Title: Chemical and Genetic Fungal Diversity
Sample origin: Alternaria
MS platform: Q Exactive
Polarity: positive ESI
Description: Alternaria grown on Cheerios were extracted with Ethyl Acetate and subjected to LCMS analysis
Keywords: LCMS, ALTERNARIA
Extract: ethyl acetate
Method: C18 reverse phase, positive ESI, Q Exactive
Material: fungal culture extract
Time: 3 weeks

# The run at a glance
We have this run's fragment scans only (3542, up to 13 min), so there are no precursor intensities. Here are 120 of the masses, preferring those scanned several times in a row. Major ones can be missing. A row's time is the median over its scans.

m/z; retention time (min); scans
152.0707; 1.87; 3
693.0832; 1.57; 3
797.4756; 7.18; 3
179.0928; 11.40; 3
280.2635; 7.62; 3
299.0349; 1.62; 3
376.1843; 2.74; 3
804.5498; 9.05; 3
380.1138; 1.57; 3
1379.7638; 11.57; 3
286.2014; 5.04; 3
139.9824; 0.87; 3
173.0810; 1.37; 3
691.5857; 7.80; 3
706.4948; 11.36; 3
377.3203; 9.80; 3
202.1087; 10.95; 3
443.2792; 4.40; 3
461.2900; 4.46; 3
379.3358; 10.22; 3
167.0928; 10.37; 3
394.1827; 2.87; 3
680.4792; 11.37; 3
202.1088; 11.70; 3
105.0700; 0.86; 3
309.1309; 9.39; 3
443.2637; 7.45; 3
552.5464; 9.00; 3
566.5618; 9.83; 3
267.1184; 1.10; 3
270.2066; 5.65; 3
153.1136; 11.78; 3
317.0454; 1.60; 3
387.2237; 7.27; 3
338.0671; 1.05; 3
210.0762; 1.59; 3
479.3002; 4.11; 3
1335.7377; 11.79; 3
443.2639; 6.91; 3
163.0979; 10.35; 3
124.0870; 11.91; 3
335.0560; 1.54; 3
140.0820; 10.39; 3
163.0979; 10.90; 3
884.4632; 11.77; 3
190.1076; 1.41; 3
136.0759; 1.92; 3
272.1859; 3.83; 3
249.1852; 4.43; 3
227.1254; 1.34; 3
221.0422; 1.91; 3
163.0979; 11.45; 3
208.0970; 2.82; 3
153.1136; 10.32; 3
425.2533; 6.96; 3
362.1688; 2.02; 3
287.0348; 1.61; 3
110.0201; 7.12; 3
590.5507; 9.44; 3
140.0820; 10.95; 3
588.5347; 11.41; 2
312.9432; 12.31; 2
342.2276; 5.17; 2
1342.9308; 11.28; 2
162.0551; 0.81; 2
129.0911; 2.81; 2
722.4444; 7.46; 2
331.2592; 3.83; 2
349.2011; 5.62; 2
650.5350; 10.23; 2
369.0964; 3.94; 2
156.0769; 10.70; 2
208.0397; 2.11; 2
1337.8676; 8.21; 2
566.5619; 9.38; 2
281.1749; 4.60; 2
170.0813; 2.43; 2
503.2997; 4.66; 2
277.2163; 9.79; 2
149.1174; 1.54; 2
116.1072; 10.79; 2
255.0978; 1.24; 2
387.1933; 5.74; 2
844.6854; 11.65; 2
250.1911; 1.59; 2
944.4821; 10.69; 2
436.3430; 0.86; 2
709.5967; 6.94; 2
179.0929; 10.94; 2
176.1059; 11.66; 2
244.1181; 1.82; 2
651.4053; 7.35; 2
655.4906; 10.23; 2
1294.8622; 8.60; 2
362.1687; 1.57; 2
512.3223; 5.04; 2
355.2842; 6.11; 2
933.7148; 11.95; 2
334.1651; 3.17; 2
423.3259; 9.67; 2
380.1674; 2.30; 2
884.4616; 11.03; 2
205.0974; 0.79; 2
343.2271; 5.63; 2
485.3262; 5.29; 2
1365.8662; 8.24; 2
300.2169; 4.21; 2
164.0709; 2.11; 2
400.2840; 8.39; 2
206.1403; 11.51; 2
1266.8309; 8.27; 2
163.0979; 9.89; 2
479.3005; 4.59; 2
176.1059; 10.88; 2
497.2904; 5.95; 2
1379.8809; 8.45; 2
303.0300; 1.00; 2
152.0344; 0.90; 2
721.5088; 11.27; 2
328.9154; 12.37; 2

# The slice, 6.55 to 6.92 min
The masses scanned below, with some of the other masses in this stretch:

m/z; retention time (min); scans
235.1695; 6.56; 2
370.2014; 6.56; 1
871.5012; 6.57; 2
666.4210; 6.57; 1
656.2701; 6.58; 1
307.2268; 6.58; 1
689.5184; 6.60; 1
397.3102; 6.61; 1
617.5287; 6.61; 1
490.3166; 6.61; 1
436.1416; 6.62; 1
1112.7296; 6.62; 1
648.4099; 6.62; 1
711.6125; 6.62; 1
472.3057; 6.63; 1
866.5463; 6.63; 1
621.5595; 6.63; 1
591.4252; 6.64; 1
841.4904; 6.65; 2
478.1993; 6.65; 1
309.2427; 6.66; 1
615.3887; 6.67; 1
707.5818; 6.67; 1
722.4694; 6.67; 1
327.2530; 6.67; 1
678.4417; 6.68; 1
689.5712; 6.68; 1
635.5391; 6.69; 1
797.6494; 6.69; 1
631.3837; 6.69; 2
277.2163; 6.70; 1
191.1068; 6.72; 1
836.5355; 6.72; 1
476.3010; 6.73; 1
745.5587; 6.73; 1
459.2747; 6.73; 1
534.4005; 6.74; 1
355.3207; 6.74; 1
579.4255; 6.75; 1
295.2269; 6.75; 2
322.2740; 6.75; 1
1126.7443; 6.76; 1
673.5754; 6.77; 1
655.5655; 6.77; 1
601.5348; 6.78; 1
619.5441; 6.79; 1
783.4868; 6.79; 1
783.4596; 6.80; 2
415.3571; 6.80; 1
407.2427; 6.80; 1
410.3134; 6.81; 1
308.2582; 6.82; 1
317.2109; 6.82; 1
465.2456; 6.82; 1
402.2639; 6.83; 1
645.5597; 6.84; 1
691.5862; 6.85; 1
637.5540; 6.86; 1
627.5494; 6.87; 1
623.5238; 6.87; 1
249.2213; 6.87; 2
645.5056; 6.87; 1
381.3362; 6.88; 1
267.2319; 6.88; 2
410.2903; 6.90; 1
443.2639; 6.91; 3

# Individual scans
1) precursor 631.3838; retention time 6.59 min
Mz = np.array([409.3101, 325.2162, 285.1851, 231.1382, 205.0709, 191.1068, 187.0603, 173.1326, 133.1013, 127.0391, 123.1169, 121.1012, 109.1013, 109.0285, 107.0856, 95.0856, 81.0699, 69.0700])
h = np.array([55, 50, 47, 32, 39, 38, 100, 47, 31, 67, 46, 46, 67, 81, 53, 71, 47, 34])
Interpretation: Composition C36H55O9+; not identified further. Likely class: Steroids and steroid derivatives.
Annotated peaks: 69.0700 C5H9+; 81.0699 C6H9+; 95.0856 C7H11+; 107.0856 C8H11+; 109.0285 C6H5O2+; 109.1013 C8H13+; 127.0391 C6H7O3+; 133.1013 C10H13+; 173.1326 C13H17+; 187.0603 C8H11O5+; 191.1068 C12H15O2+; 205.0709 C8H13O6+; 231.1382 C15H19O2+; 285.1851 C19H25O2+; 325.2162 C22H29O2+; 409.3101 C28H41O2+

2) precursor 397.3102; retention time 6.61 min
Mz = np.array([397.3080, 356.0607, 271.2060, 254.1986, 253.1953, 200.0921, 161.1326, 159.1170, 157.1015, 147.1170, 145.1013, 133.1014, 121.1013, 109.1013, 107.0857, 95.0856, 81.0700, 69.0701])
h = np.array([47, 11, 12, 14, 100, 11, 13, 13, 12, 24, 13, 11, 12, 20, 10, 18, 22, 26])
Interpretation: Composition C27H41O2+; not identified further.
Annotated peaks: 69.0701 C5H9+; 81.0700 C6H9+; 95.0856 C7H11+; 107.0857 C8H11+; 109.1013 C8H13+; 133.1014 C10H13+; 145.1013 C11H13+; 147.1170 C11H15+; 157.1015 C12H13+; 159.1170 C12H15+; 161.1326 C12H17+; 253.1953 C19H25+; 271.2060 C19H27O+; 397.3080 precursor

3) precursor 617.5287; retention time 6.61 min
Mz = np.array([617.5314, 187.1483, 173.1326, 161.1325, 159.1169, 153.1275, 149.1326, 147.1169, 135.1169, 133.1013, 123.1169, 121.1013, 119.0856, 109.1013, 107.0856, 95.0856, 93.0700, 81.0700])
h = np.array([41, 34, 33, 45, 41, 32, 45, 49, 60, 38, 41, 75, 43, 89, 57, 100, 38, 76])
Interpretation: The ion is best explained as C43H69O2+.
Annotated peaks: 81.0700 C6H9+; 93.0700 C7H9+; 95.0856 C7H11+; 107.0856 C8H11+; 109.1013 C8H13+; 119.0856 C9H11+; 133.1013 C10H13+; 135.1169 C10H15+; 147.1169 C11H15+; 149.1326 C11H17+; 153.1275 C10H17O+; 159.1169 C12H15+; 161.1325 C12H17+; 173.1326 C13H17+; 187.1483 C14H19+; 617.5314 precursor

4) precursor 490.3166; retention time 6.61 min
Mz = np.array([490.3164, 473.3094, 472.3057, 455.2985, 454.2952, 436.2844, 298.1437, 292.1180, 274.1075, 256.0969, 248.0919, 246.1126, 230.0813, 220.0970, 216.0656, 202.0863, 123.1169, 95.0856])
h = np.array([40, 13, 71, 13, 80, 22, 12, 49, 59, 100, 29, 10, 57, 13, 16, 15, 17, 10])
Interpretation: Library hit: CCC(C)CC(C)C=C(C)C1OC(c2c(O)c(C3(O)CCC(=O)CC3O)cn(C)c2=O)CCC1C; C28H43NO6; [M+H]+.
Annotated peaks: 202.0863 C12H12NO2+; 216.0656 C12H10NO3+; 220.0970 C12H14NO3+; 230.0813 C13H12NO3+; 246.1126 C14H16NO3+; 248.0919 C13H14NO4+; 256.0969 C15H14NO3+; 274.1075 C15H16NO4+; 292.1180 C15H18NO5+; 436.2844 C28H38NO3+ loss of 3 H2O; 454.2952 C28H40NO4+ loss of 2 H2O; 472.3057 C28H42NO5+ loss of H2O; 490.3164 precursor

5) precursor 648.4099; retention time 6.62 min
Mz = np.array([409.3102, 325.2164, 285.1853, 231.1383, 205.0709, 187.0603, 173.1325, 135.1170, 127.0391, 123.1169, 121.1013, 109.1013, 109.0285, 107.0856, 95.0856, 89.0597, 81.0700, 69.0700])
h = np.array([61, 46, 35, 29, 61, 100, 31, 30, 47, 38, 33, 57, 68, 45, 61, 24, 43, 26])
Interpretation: Best ion formula, uncertain: C36H58NO9+.
Annotated peaks: 69.0700 C5H9+; 81.0700 C6H9+; 95.0856 C7H11+; 107.0856 C8H11+; 109.0285 C6H5O2+; 109.1013 C8H13+; 127.0391 C6H7O3+; 135.1170 C10H15+; 173.1325 C13H17+; 187.0603 C8H11O5+; 205.0709 C8H13O6+; 231.1383 C15H19O2+; 285.1853 C19H25O2+; 325.2164 C22H29O2+; 409.3102 C28H41O2+

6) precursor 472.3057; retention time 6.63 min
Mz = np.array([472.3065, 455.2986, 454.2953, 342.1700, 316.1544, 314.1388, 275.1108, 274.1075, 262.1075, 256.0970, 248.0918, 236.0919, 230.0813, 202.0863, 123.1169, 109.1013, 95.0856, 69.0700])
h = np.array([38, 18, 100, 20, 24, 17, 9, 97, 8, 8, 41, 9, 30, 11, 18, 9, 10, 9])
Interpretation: Comes out with scan 4, and together they fit one molecule, C28H43NO6, as [M+H]+ there and [M+H-H2O]+ here. So this ion is probably C28H42NO5+.
Annotated peaks: 69.0700 C5H9+; 95.0856 C7H11+; 109.1013 C8H13+; 202.0863 C12H12NO2+; 230.0813 C13H12NO3+; 236.0919 C12H14NO4+; 248.0918 C13H14NO4+; 256.0970 C15H14NO3+; 262.1075 C14H16NO4+; 274.1075 C15H16NO4+; 314.1388 C18H20NO4+; 316.1544 C18H22NO4+; 342.1700 C20H24NO4+; 454.2953 C28H40NO4+ loss of H2O; 472.3065 precursor

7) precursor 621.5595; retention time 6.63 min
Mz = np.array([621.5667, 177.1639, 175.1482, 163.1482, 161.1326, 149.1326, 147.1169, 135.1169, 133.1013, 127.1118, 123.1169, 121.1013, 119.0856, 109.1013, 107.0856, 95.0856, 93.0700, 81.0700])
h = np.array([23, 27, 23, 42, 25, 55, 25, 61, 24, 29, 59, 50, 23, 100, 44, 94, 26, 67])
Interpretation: The ion is best explained as C43H73O2+.
Annotated peaks: 81.0700 C6H9+; 93.0700 C7H9+; 95.0856 C7H11+; 107.0856 C8H11+; 109.1013 C8H13+; 119.0856 C9H11+; 127.1118 C8H15O+; 133.1013 C10H13+; 135.1169 C10H15+; 147.1169 C11H15+; 149.1326 C11H17+; 161.1326 C12H17+; 163.1482 C12H19+; 175.1482 C13H19+; 177.1639 C13H21+; 621.5667 precursor

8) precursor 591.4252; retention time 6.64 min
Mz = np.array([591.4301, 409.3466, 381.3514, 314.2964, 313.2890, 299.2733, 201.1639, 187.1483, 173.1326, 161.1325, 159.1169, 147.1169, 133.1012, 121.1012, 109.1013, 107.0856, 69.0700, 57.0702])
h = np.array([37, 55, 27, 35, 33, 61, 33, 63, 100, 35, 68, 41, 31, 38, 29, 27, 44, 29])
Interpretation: Composition C35H59O7+; not identified further. Likely class: Steroids and steroid derivatives.
Annotated peaks: 57.0702 C4H9+; 69.0700 C5H9+; 107.0856 C8H11+; 109.1013 C8H13+; 133.1012 C10H13+; 147.1169 C11H15+; 159.1169 C12H15+; 161.1325 C12H17+; 173.1326 C13H17+; 187.1483 C14H19+; 201.1639 C15H21+; 299.2733 C22H35+; 313.2890 C23H37+; 314.2964 C23H38+•; 381.3514 C28H45+; 409.3466 C29H45O+; 591.4301 precursor

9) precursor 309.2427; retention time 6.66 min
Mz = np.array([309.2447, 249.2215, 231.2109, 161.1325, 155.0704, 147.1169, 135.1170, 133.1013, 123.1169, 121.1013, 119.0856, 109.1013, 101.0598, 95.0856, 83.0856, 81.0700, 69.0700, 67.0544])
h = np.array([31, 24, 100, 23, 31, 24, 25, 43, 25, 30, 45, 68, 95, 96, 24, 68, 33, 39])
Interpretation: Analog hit: FA 18:2 | [M+H-H2O]+ | delta +46.0055 | +CH2O2. That gives C19H33O3+. The link is tentative.
Annotated peaks: 67.0544 C5H7+; 69.0700 C5H9+; 81.0700 C6H9+; 83.0856 C6H11+; 95.0856 C7H11+; 101.0598 C5H9O2+; 109.1013 C8H13+; 119.0856 C9H11+; 133.1013 C10H13+; 135.1170 C10H15+; 147.1169 C11H15+; 155.0704 C8H11O3+; 161.1325 C12H17+; 309.2447 precursor

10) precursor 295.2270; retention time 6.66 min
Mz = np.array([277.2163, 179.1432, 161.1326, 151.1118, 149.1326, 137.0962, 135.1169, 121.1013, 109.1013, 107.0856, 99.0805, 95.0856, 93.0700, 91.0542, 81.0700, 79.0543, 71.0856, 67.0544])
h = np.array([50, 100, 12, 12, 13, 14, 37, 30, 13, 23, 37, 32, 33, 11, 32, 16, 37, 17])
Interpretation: [M+H]+ of FA 18:3;O, C18H30O3; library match, given at the level the spectrum supports.
Annotated peaks: 67.0544 C5H7+; 71.0856 C5H11+; 79.0543 C6H7+; 81.0700 C6H9+; 91.0542 C7H7+; 93.0700 C7H9+; 95.0856 C7H11+; 99.0805 C6H11O+; 107.0856 C8H11+; 109.1013 C8H13+; 135.1169 C10H15+; 137.0962 C9H13O+; 149.1326 C11H17+; 151.1118 C10H15O+; 161.1326 C12H17+; 179.1432 C12H19O+; 277.2163 C18H29O2+ loss of H2O

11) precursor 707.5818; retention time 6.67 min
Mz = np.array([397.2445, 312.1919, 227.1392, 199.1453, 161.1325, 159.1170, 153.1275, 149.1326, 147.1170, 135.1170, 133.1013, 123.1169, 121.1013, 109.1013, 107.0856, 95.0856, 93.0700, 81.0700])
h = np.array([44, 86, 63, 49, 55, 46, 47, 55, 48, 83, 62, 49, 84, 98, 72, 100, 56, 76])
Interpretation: By mass alone: 161.1325 C12H17+, 159.1170 C12H15+, 153.1275 C10H17O+, 149.1326 C11H17+, 147.1170 C11H15+, 135.1170 C10H15+, 133.1013 C10H13+, 109.1013 C8H13+, 107.0856 C8H11+, 95.0856 C7H11+, 93.0700 C7H9+, 81.0700 C6H9+.

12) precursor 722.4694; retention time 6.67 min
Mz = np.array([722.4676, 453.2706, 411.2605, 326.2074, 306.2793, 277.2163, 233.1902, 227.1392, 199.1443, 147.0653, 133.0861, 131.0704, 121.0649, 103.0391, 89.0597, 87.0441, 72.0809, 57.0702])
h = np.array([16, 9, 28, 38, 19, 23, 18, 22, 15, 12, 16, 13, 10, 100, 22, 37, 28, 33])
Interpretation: Composition C36H68NO13+; not identified further.
Annotated peaks: 57.0702 C4H9+; 87.0441 C4H7O2+; 89.0597 C4H9O2+; 103.0391 C4H7O3+; 121.0649 C8H9O+; 131.0704 C6H11O3+; 133.0861 C6H13O3+; 147.0653 C6H11O4+; 233.1902 C16H25O+; 277.2163 C18H29O2+; 306.2793 C20H36NO+; 411.2605 C19H39O9+; 453.2706 C21H41O10+; 722.4676 precursor

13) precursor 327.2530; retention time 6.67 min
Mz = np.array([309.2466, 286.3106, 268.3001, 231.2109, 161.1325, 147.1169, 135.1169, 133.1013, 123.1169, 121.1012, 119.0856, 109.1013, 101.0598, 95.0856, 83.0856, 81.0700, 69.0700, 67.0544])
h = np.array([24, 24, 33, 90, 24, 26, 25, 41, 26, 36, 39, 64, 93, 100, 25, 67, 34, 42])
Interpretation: C19H35O4+; most likely C19H34O4 as [M+H]+. No structure assigned. Likely class: Fatty Acyls.
Annotated peaks: 67.0544 C5H7+; 69.0700 C5H9+; 81.0700 C6H9+; 83.0856 C6H11+; 95.0856 C7H11+; 101.0598 C5H9O2+; 109.1013 C8H13+; 119.0856 C9H11+; 133.1013 C10H13+; 135.1169 C10H15+; 147.1169 C11H15+; 161.1325 C12H17+; 231.2109 C17H27+

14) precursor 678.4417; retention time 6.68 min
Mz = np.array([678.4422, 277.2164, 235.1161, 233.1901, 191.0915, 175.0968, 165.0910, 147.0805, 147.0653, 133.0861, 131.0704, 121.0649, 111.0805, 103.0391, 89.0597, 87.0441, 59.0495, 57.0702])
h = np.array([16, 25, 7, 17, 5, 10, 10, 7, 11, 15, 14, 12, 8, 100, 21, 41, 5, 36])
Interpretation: C34H64NO12+; most likely C34H60O12 as [M+NH4]+. No structure assigned.
Annotated peaks: 57.0702 C4H9+; 59.0495 C3H7O+; 87.0441 C4H7O2+; 89.0597 C4H9O2+; 103.0391 C4H7O3+; 111.0805 C7H11O+; 121.0649 C8H9O+; 131.0704 C6H11O3+; 133.0861 C6H13O3+; 147.0653 C6H11O4+; 147.0805 C10H11O+; 165.0910 C10H13O2+; 175.0968 C8H15O4+; 191.0915 C8H15O5+; 233.1901 C16H25O+; 277.2164 C18H29O2+; 678.4422 precursor
Chance of each structure for C34H60O12 [M+NH4]+: CC(C)(C)CC(C)(C)c1ccc(OCCOCCOCCOCCOCCOCCOCCOCCOCCOCC(=O)O)cc1 (in silico) 0.13; CCCCCCCCc1ccc(OCCOCCOCCOCCOCCOCCOCCOCCOCCOCC(=O)O)cc1 0.09; none of these 0.78

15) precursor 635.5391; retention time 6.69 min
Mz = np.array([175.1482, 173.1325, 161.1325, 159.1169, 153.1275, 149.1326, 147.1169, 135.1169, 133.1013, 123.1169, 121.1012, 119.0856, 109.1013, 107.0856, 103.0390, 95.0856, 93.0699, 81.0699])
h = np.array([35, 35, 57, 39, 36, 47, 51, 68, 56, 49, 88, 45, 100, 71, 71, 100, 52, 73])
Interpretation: Level 4: C43H70O3 | [M+H]+.
Annotated peaks: 81.0699 C6H9+; 93.0699 C7H9+; 95.0856 C7H11+; 103.0390 C4H7O3+; 107.0856 C8H11+; 109.1013 C8H13+; 119.0856 C9H11+; 133.1013 C10H13+; 135.1169 C10H15+; 147.1169 C11H15+; 149.1326 C11H17+; 153.1275 C10H17O+; 159.1169 C12H15+; 161.1325 C12H17+; 173.1325 C13H17+; 175.1482 C13H19+

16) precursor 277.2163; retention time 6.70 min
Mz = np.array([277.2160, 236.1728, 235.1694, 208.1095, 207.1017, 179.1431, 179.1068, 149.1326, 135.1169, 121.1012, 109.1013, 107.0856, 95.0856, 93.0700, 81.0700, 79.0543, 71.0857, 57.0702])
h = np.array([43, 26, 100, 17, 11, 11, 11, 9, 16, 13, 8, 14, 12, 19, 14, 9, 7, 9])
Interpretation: Appears at about the same time as scan 10, and together they fit one molecule, C18H30O3, as [M+H]+ there and [M+H-H2O]+ here. The ion is then C18H29O2+.
Annotated peaks: 57.0702 C4H9+; 71.0857 C5H11+; 79.0543 C6H7+; 81.0700 C6H9+; 93.0700 C7H9+; 95.0856 C7H11+; 107.0856 C8H11+; 109.1013 C8H13+; 135.1169 C10H15+; 149.1326 C11H17+; 179.1068 C11H15O2+ loss of C7H14; 179.1431 C12H19O+ loss of C6H10O; 235.1694 C15H23O2+ loss of C3H6; 277.2160 precursor

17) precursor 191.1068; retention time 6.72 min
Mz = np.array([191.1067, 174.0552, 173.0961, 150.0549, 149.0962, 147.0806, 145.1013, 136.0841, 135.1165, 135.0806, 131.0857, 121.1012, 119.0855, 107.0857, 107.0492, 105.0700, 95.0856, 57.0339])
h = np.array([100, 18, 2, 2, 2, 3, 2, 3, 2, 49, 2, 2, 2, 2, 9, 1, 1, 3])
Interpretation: Composition C12H15O2+; not identified further.
Annotated peaks: 57.0339 C3H5O+; 107.0492 C7H7O+ loss of C5H8O; 135.0806 C9H11O+ loss of C3H4O; 135.1165 C10H15+ loss of C2O2; 145.1013 C11H13+ loss of CH2O2; 147.0806 C10H11O+ loss of C2H4O; 173.0961 C12H13O+ loss of H2O; 191.1067 precursor

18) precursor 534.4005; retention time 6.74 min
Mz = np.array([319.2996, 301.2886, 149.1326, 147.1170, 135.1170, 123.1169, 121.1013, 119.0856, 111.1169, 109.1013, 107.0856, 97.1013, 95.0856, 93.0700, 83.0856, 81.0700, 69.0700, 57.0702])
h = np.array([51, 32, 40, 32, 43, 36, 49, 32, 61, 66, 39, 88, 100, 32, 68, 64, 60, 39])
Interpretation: Ranked ion formulas (unconfirmed): C28H56NO8+ 0.67. If C28H56NO8+: fragment formulas: 149.1326 C11H17+, 147.1170 C11H15+, 135.1170 C10H15+, 119.0856 C9H11+, 111.1169 C8H15+, 109.1013 C8H13+, 107.0856 C8H11+, 97.1013 C7H13+, 95.0856 C7H11+, 93.0700 C7H9+, 83.0856 C6H11+, 81.0700 C6H9+, 69.0700 C5H9+, 57.0702 C4H9+.

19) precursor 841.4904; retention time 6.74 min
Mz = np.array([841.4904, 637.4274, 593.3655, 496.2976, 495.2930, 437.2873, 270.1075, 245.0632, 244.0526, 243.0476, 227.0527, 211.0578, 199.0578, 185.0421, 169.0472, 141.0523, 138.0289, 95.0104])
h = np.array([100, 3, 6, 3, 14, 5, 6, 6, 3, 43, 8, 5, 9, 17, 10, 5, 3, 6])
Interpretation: [M+Na]+ of C42H74O15; probably Roselipin 2B, CCC(C)CC(C)CC(C)C(OC1OC(COC(C)=O)C(O)C(O)C1O)C(C)C=C(C)C(O)C(C)C=C(C)C(O)C(C)C=C(C)C(=O)OCC(O)C(O)C(O)CO or a near isomer.
Annotated peaks: 95.0104 C3H4NaO2+; 141.0523 C5H10NaO3+; 169.0472 C6H10NaO4+; 185.0421 C6H10NaO5+; 199.0578 C7H12NaO5+; 211.0578 C8H12NaO5+; 227.0527 C8H12NaO6+; 243.0476 C8H12NaO7+; 245.0632 C8H14NaO7+; 437.2873 C23H42NaO6+; 495.2930 C25H44NaO8+; 593.3655 C31H54NaO9+; 637.4274 C34H62NaO9+; 841.4904 precursor

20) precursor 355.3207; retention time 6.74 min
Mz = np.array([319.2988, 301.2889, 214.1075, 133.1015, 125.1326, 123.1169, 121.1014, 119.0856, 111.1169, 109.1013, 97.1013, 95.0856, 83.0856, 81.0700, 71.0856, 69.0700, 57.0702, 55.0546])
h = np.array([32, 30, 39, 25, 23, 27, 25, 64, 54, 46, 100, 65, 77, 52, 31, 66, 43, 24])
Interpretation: Level 3: related to FA 22:1, with +O (+15.9949 Da). Ion C22H43O3+, neutral C22H42O3. The scaffold is a hypothesis.
Annotated peaks: 55.0546 C4H7+; 57.0702 C4H9+; 69.0700 C5H9+; 71.0856 C5H11+; 81.0700 C6H9+; 83.0856 C6H11+; 95.0856 C7H11+; 97.1013 C7H13+; 109.1013 C8H13+; 111.1169 C8H15+; 125.1326 C9H17+; 319.2988 C22H39O+ loss of 2 H2O

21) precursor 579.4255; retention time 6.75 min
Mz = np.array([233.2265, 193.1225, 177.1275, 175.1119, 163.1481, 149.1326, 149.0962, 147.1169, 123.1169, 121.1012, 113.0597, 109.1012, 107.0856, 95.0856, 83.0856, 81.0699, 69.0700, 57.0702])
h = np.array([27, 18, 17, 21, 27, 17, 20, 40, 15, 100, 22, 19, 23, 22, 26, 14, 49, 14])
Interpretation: C34H59O7+; most likely C34H58O7 as [M+H]+. No structure assigned.
Annotated peaks: 57.0702 C4H9+; 69.0700 C5H9+; 81.0699 C6H9+; 83.0856 C6H11+; 95.0856 C7H11+; 107.0856 C8H11+; 109.1012 C8H13+; 113.0597 C6H9O2+; 147.1169 C11H15+; 149.0962 C10H13O+; 149.1326 C11H17+; 163.1481 C12H19+; 175.1119 C12H15O+; 177.1275 C12H17O+; 193.1225 C12H17O2+; 233.2265 C17H29+

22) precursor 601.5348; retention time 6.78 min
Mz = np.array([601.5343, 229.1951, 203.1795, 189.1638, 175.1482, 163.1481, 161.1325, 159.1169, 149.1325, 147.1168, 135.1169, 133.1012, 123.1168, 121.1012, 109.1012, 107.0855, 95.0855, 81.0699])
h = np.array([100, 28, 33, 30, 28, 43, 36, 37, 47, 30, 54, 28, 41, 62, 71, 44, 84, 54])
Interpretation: Level 4: C43H69O+.
Annotated peaks: 81.0699 C6H9+; 95.0855 C7H11+; 107.0855 C8H11+; 109.1012 C8H13+; 133.1012 C10H13+; 135.1169 C10H15+; 147.1168 C11H15+; 149.1325 C11H17+; 159.1169 C12H15+; 161.1325 C12H17+; 163.1481 C12H19+; 175.1482 C13H19+; 189.1638 C14H21+; 203.1795 C15H23+; 229.1951 C17H25+; 601.5343 precursor

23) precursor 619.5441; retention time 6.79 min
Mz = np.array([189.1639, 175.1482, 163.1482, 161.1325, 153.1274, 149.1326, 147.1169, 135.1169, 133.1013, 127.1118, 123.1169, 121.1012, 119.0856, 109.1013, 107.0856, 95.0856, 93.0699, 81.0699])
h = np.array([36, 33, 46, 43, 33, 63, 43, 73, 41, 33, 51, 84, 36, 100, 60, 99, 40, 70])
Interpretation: The ion is best explained as C43H71O2+.
Annotated peaks: 81.0699 C6H9+; 93.0699 C7H9+; 95.0856 C7H11+; 107.0856 C8H11+; 109.1013 C8H13+; 119.0856 C9H11+; 127.1118 C8H15O+; 133.1013 C10H13+; 135.1169 C10H15+; 147.1169 C11H15+; 149.1326 C11H17+; 153.1274 C10H17O+; 161.1325 C12H17+; 163.1482 C12H19+; 175.1482 C13H19+; 189.1639 C14H21+

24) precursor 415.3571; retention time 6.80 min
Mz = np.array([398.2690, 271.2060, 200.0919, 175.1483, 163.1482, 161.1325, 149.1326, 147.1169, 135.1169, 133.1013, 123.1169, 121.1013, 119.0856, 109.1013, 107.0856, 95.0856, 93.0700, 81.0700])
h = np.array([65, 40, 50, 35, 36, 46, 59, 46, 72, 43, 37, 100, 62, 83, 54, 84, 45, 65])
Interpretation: Composition C28H47O2+; not identified further.
Annotated peaks: 81.0700 C6H9+; 93.0700 C7H9+; 95.0856 C7H11+; 107.0856 C8H11+; 109.1013 C8H13+; 119.0856 C9H11+; 133.1013 C10H13+; 135.1169 C10H15+; 147.1169 C11H15+; 149.1326 C11H17+; 161.1325 C12H17+; 163.1482 C12H19+; 175.1483 C13H19+; 271.2060 C19H27O+

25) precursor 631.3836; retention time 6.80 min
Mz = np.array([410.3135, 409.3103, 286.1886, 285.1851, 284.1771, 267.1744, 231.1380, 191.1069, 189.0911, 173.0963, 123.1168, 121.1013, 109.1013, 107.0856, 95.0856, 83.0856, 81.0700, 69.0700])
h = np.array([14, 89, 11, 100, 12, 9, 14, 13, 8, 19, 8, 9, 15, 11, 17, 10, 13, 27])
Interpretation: Best ion formula, uncertain: C36H55O9+.
Annotated peaks: 69.0700 C5H9+; 81.0700 C6H9+; 83.0856 C6H11+; 95.0856 C7H11+; 107.0856 C8H11+; 109.1013 C8H13+; 173.0963 C12H13O+; 189.0911 C12H13O2+; 191.1069 C12H15O2+; 231.1380 C15H19O2+; 267.1744 C19H23O+; 284.1771 C19H24O2+•; 285.1851 C19H25O2+; 409.3103 C28H41O2+

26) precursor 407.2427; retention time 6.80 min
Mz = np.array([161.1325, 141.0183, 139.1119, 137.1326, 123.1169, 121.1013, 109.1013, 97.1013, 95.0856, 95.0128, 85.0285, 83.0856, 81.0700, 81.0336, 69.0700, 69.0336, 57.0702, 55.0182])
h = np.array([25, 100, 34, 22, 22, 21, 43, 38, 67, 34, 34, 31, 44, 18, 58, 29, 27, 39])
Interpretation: Best ion formula, uncertain: C23H35O6+. This ion alone may not settle the call.
Annotated peaks: 55.0182 C3H3O+; 57.0702 C4H9+; 69.0336 C4H5O+; 69.0700 C5H9+; 81.0336 C5H5O+; 81.0700 C6H9+; 83.0856 C6H11+; 85.0285 C4H5O2+; 95.0128 C5H3O2+; 95.0856 C7H11+; 97.1013 C7H13+; 109.1013 C8H13+; 137.1326 C10H17+; 139.1119 C9H15O+; 141.0183 C6H5O4+; 161.1325 C12H17+

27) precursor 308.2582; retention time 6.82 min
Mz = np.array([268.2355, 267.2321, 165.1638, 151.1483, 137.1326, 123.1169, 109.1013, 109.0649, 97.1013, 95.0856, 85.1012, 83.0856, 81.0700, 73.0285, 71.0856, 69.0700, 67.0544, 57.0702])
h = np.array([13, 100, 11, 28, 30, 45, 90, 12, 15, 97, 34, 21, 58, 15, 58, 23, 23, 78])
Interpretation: Composition C19H34NO2+; not identified further. This ion alone may not settle the call.
Annotated peaks: 57.0702 C4H9+; 67.0544 C5H7+; 69.0700 C5H9+; 71.0856 C5H11+; 73.0285 C3H5O2+; 81.0700 C6H9+; 83.0856 C6H11+; 85.1012 C6H13+; 95.0856 C7H11+; 97.1013 C7H13+; 109.0649 C7H9O+; 109.1013 C8H13+; 137.1326 C10H17+; 151.1483 C11H19+; 165.1638 C12H21+; 267.2321 C17H31O2+ loss of C2H3N

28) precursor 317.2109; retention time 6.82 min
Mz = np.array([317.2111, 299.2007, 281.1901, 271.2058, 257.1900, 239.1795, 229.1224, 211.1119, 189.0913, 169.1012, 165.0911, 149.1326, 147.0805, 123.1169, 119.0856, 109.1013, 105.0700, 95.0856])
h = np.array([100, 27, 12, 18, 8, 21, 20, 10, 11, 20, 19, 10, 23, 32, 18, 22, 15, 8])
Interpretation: Composition C20H29O3+; not identified further.
Annotated peaks: 95.0856 C7H11+; 105.0700 C8H9+; 109.1013 C8H13+; 119.0856 C9H11+; 147.0805 C10H11O+; 149.1326 C11H17+; 165.0911 C10H13O2+; 169.1012 C13H13+; 189.0913 C12H13O2+; 229.1224 C15H17O2+ loss of C5H12O; 239.1795 C18H23+ loss of C2H6O3; 257.1900 C18H25O+ loss of C2H4O2; 271.2058 C19H27O+ loss of CH2O2; 281.1901 C20H25O+ loss of 2 H2O; 299.2007 C20H27O2+ loss of H2O; 317.2111 precursor

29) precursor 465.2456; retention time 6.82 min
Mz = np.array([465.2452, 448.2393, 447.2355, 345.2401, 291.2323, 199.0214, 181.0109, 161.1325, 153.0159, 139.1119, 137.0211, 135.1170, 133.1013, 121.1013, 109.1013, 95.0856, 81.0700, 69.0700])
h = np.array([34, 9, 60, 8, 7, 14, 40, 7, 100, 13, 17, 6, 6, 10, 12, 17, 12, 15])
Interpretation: C23H38NaO8+; most likely C23H38O8 as [M+Na]+. No structure assigned.
Annotated peaks: 69.0700 C5H9+; 81.0700 C6H9+; 95.0856 C7H11+; 109.1013 C8H13+; 133.1013 C10H13+; 135.1170 C10H15+; 137.0211 C5H6NaO3+; 139.1119 C9H15O+; 153.0159 C5H6NaO4+; 161.1325 C12H17+; 181.0109 C6H6NaO5+; 199.0214 C6H8NaO6+; 291.2323 C19H31O2+; 345.2401 C20H34NaO3+; 447.2355 C23H36NaO7+ loss of H2O; 465.2452 precursor

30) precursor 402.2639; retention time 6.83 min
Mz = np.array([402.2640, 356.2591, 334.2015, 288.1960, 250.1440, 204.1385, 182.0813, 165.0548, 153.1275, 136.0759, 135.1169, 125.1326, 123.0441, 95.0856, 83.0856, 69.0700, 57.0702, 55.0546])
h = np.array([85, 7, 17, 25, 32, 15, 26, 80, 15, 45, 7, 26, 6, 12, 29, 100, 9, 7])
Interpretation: C24H36NO4+; most likely C24H35NO4 as [M+H]+. No structure assigned.
Annotated peaks: 55.0546 C4H7+; 57.0702 C4H9+; 69.0700 C5H9+; 83.0856 C6H11+; 95.0856 C7H11+; 123.0441 C7H7O2+; 125.1326 C9H17+; 135.1169 C10H15+; 136.0759 C8H10NO+; 153.1275 C10H17O+; 165.0548 C9H9O3+; 182.0813 C9H12NO3+; 204.1385 C13H18NO+; 250.1440 C14H20NO3+; 288.1960 C18H26NO2+; 334.2015 C19H28NO4+ loss of C5H8; 356.2591 C23H34NO2+ loss of CH2O2; 402.2640 precursor
Chance of each structure for C24H35NO4 [M+H]+: CC(C)=CCOc1ccc(CC(NC(=O)C2CCC(C(C)C)CC2)C(=O)O)cc1 (in silico) 0.19; none of these 0.81

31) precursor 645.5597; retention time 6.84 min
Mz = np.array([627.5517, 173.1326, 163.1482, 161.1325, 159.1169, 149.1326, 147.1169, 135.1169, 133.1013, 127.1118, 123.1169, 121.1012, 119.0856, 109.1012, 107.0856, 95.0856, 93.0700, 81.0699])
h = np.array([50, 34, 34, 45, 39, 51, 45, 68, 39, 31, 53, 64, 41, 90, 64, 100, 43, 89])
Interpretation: Precursor ion composition C45H73O2+; no structure assigned.
Annotated peaks: 81.0699 C6H9+; 93.0700 C7H9+; 95.0856 C7H11+; 107.0856 C8H11+; 109.1012 C8H13+; 119.0856 C9H11+; 127.1118 C8H15O+; 133.1013 C10H13+; 135.1169 C10H15+; 147.1169 C11H15+; 149.1326 C11H17+; 159.1169 C12H15+; 161.1325 C12H17+; 163.1482 C12H19+; 173.1326 C13H17+; 627.5517 C45H71O+ loss of H2O

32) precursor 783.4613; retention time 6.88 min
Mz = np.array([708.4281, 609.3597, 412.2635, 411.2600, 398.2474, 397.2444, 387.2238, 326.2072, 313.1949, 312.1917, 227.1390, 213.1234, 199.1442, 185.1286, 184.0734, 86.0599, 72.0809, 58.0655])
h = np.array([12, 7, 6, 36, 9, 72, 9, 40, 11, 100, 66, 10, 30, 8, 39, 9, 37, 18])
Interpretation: Precursor loses C2H5NO2 to 708.4281. By mass alone: 86.0599 C4H8NO+, 72.0809 C4H10N+, 58.0655 C3H8N+.

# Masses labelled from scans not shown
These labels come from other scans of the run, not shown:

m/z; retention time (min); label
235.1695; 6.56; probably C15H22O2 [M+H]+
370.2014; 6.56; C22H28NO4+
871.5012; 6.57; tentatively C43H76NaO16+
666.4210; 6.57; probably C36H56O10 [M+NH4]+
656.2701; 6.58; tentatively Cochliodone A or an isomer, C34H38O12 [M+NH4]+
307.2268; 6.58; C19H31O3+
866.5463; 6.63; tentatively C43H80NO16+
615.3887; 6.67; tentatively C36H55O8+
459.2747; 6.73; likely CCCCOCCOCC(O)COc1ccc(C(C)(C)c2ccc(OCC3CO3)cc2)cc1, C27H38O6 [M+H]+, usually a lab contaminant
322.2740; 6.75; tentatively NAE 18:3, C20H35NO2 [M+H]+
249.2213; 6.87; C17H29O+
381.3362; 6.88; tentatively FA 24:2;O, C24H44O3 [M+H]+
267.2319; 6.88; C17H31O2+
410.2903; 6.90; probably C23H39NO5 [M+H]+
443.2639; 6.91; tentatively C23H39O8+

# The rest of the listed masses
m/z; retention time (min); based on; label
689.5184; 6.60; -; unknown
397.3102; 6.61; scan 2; C27H41O2+
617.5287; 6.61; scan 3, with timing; probably [M+H-H2O]+ of the molecule that gives 635.5391 (C43H70O3)
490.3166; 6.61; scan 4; putatively CCC(C)CC(C)C=C(C)C1OC(c2c(O)c(C3(O)CCC(=O)CC3O)cn(C)c2=O)CCC1C, C28H43NO6 [M+H]+
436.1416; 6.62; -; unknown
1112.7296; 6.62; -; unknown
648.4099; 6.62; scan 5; tentatively C36H58NO9+
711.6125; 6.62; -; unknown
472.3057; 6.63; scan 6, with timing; probably [M+H-H2O]+ of the molecule that gives 490.3166 (C28H43NO6)
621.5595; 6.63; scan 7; C43H73O2+
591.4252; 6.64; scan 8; C35H59O7+
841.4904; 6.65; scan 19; likely Roselipin 2B or an isomer, C42H74O15 [M+Na]+
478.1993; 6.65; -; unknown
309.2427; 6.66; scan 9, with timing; probably [M+H-H2O]+ of the molecule that gives 327.2530 (C19H34O4)
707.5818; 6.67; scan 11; unknown
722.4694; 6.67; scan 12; C36H68NO13+
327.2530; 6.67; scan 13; probably C19H34O4 [M+H]+
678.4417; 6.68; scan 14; probably C34H60O12 [M+NH4]+
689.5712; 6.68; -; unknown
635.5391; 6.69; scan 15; probably C43H70O3 [M+H]+
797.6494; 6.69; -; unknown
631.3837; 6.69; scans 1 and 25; C36H55O9+
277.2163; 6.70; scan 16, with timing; probably [M+H-H2O]+ of the molecule that gives 295.2269 (putatively FA 18:3;O)
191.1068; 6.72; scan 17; C12H15O2+
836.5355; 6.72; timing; probably [M+NH4]+ of the molecule that gives 841.4904 (likely Roselipin 2B or an isomer)
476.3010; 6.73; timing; probably [M+NH4]+ of the molecule that gives 459.2747 (C27H38O6), usually a lab contaminant
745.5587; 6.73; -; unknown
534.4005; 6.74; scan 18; unknown
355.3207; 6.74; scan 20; C22H43O3+
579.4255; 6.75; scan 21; probably C34H58O7 [M+H]+
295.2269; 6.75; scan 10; putatively FA 18:3;O, C18H30O3 [M+H]+
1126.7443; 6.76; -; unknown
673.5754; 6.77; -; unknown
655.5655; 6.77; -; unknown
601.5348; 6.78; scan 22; C43H69O+
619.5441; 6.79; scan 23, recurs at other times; C43H71O2+ (perhaps background, or a peak's tail)
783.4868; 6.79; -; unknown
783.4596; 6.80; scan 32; unknown
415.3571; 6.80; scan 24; C28H47O2+
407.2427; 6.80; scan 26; tentatively C23H35O6+
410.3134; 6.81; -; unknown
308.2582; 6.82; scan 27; probably C19H34NO2+
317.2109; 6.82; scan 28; C20H29O3+
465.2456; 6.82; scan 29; probably C23H38O8 [M+Na]+
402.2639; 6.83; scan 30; probably C24H35NO4 [M+H]+
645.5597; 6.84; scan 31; C45H73O2+
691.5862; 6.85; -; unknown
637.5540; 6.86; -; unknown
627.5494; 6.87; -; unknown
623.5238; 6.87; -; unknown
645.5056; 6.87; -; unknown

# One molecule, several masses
- At 6.61 min, 2 masses probably come from one molecule, putatively CCC(C)CC(C)C=C(C)C1OC(c2c(O)c(C3(O)CCC(=O)CC3O)cn(C)c2=O)CCC1C (C28H43NO6): 490.3166 [M+H]+ and 472.3057 [M+H-H2O]+.
- At 6.65 min, 2 masses probably come from one molecule, likely Roselipin 2B or an isomer (C42H74O15): 841.4904 [M+Na]+ and 836.5355 [M+NH4]+.
- At 6.67 min, 2 masses probably come from one molecule, C19H34O4: 327.2530 [M+H]+ and 309.2427 [M+H-H2O]+.
- At 6.69 min, 2 masses probably come from one molecule, C43H70O3: 635.5391 [M+H]+ and 617.5287 [M+H-H2O]+.
- At 6.73 min, 2 masses probably come from one molecule, likely CCCCOCCOCC(O)COc1ccc(C(C)(C)c2ccc(OCC3CO3)cc2)cc1 (C27H38O6), usually a lab contaminant: 459.2747 [M+H]+ and 476.3010 [M+NH4]+.
- At 6.75 min, 2 masses probably come from one molecule, putatively FA 18:3;O (C18H30O3): 295.2269 [M+H]+ and 277.2163 [M+H-H2O]+.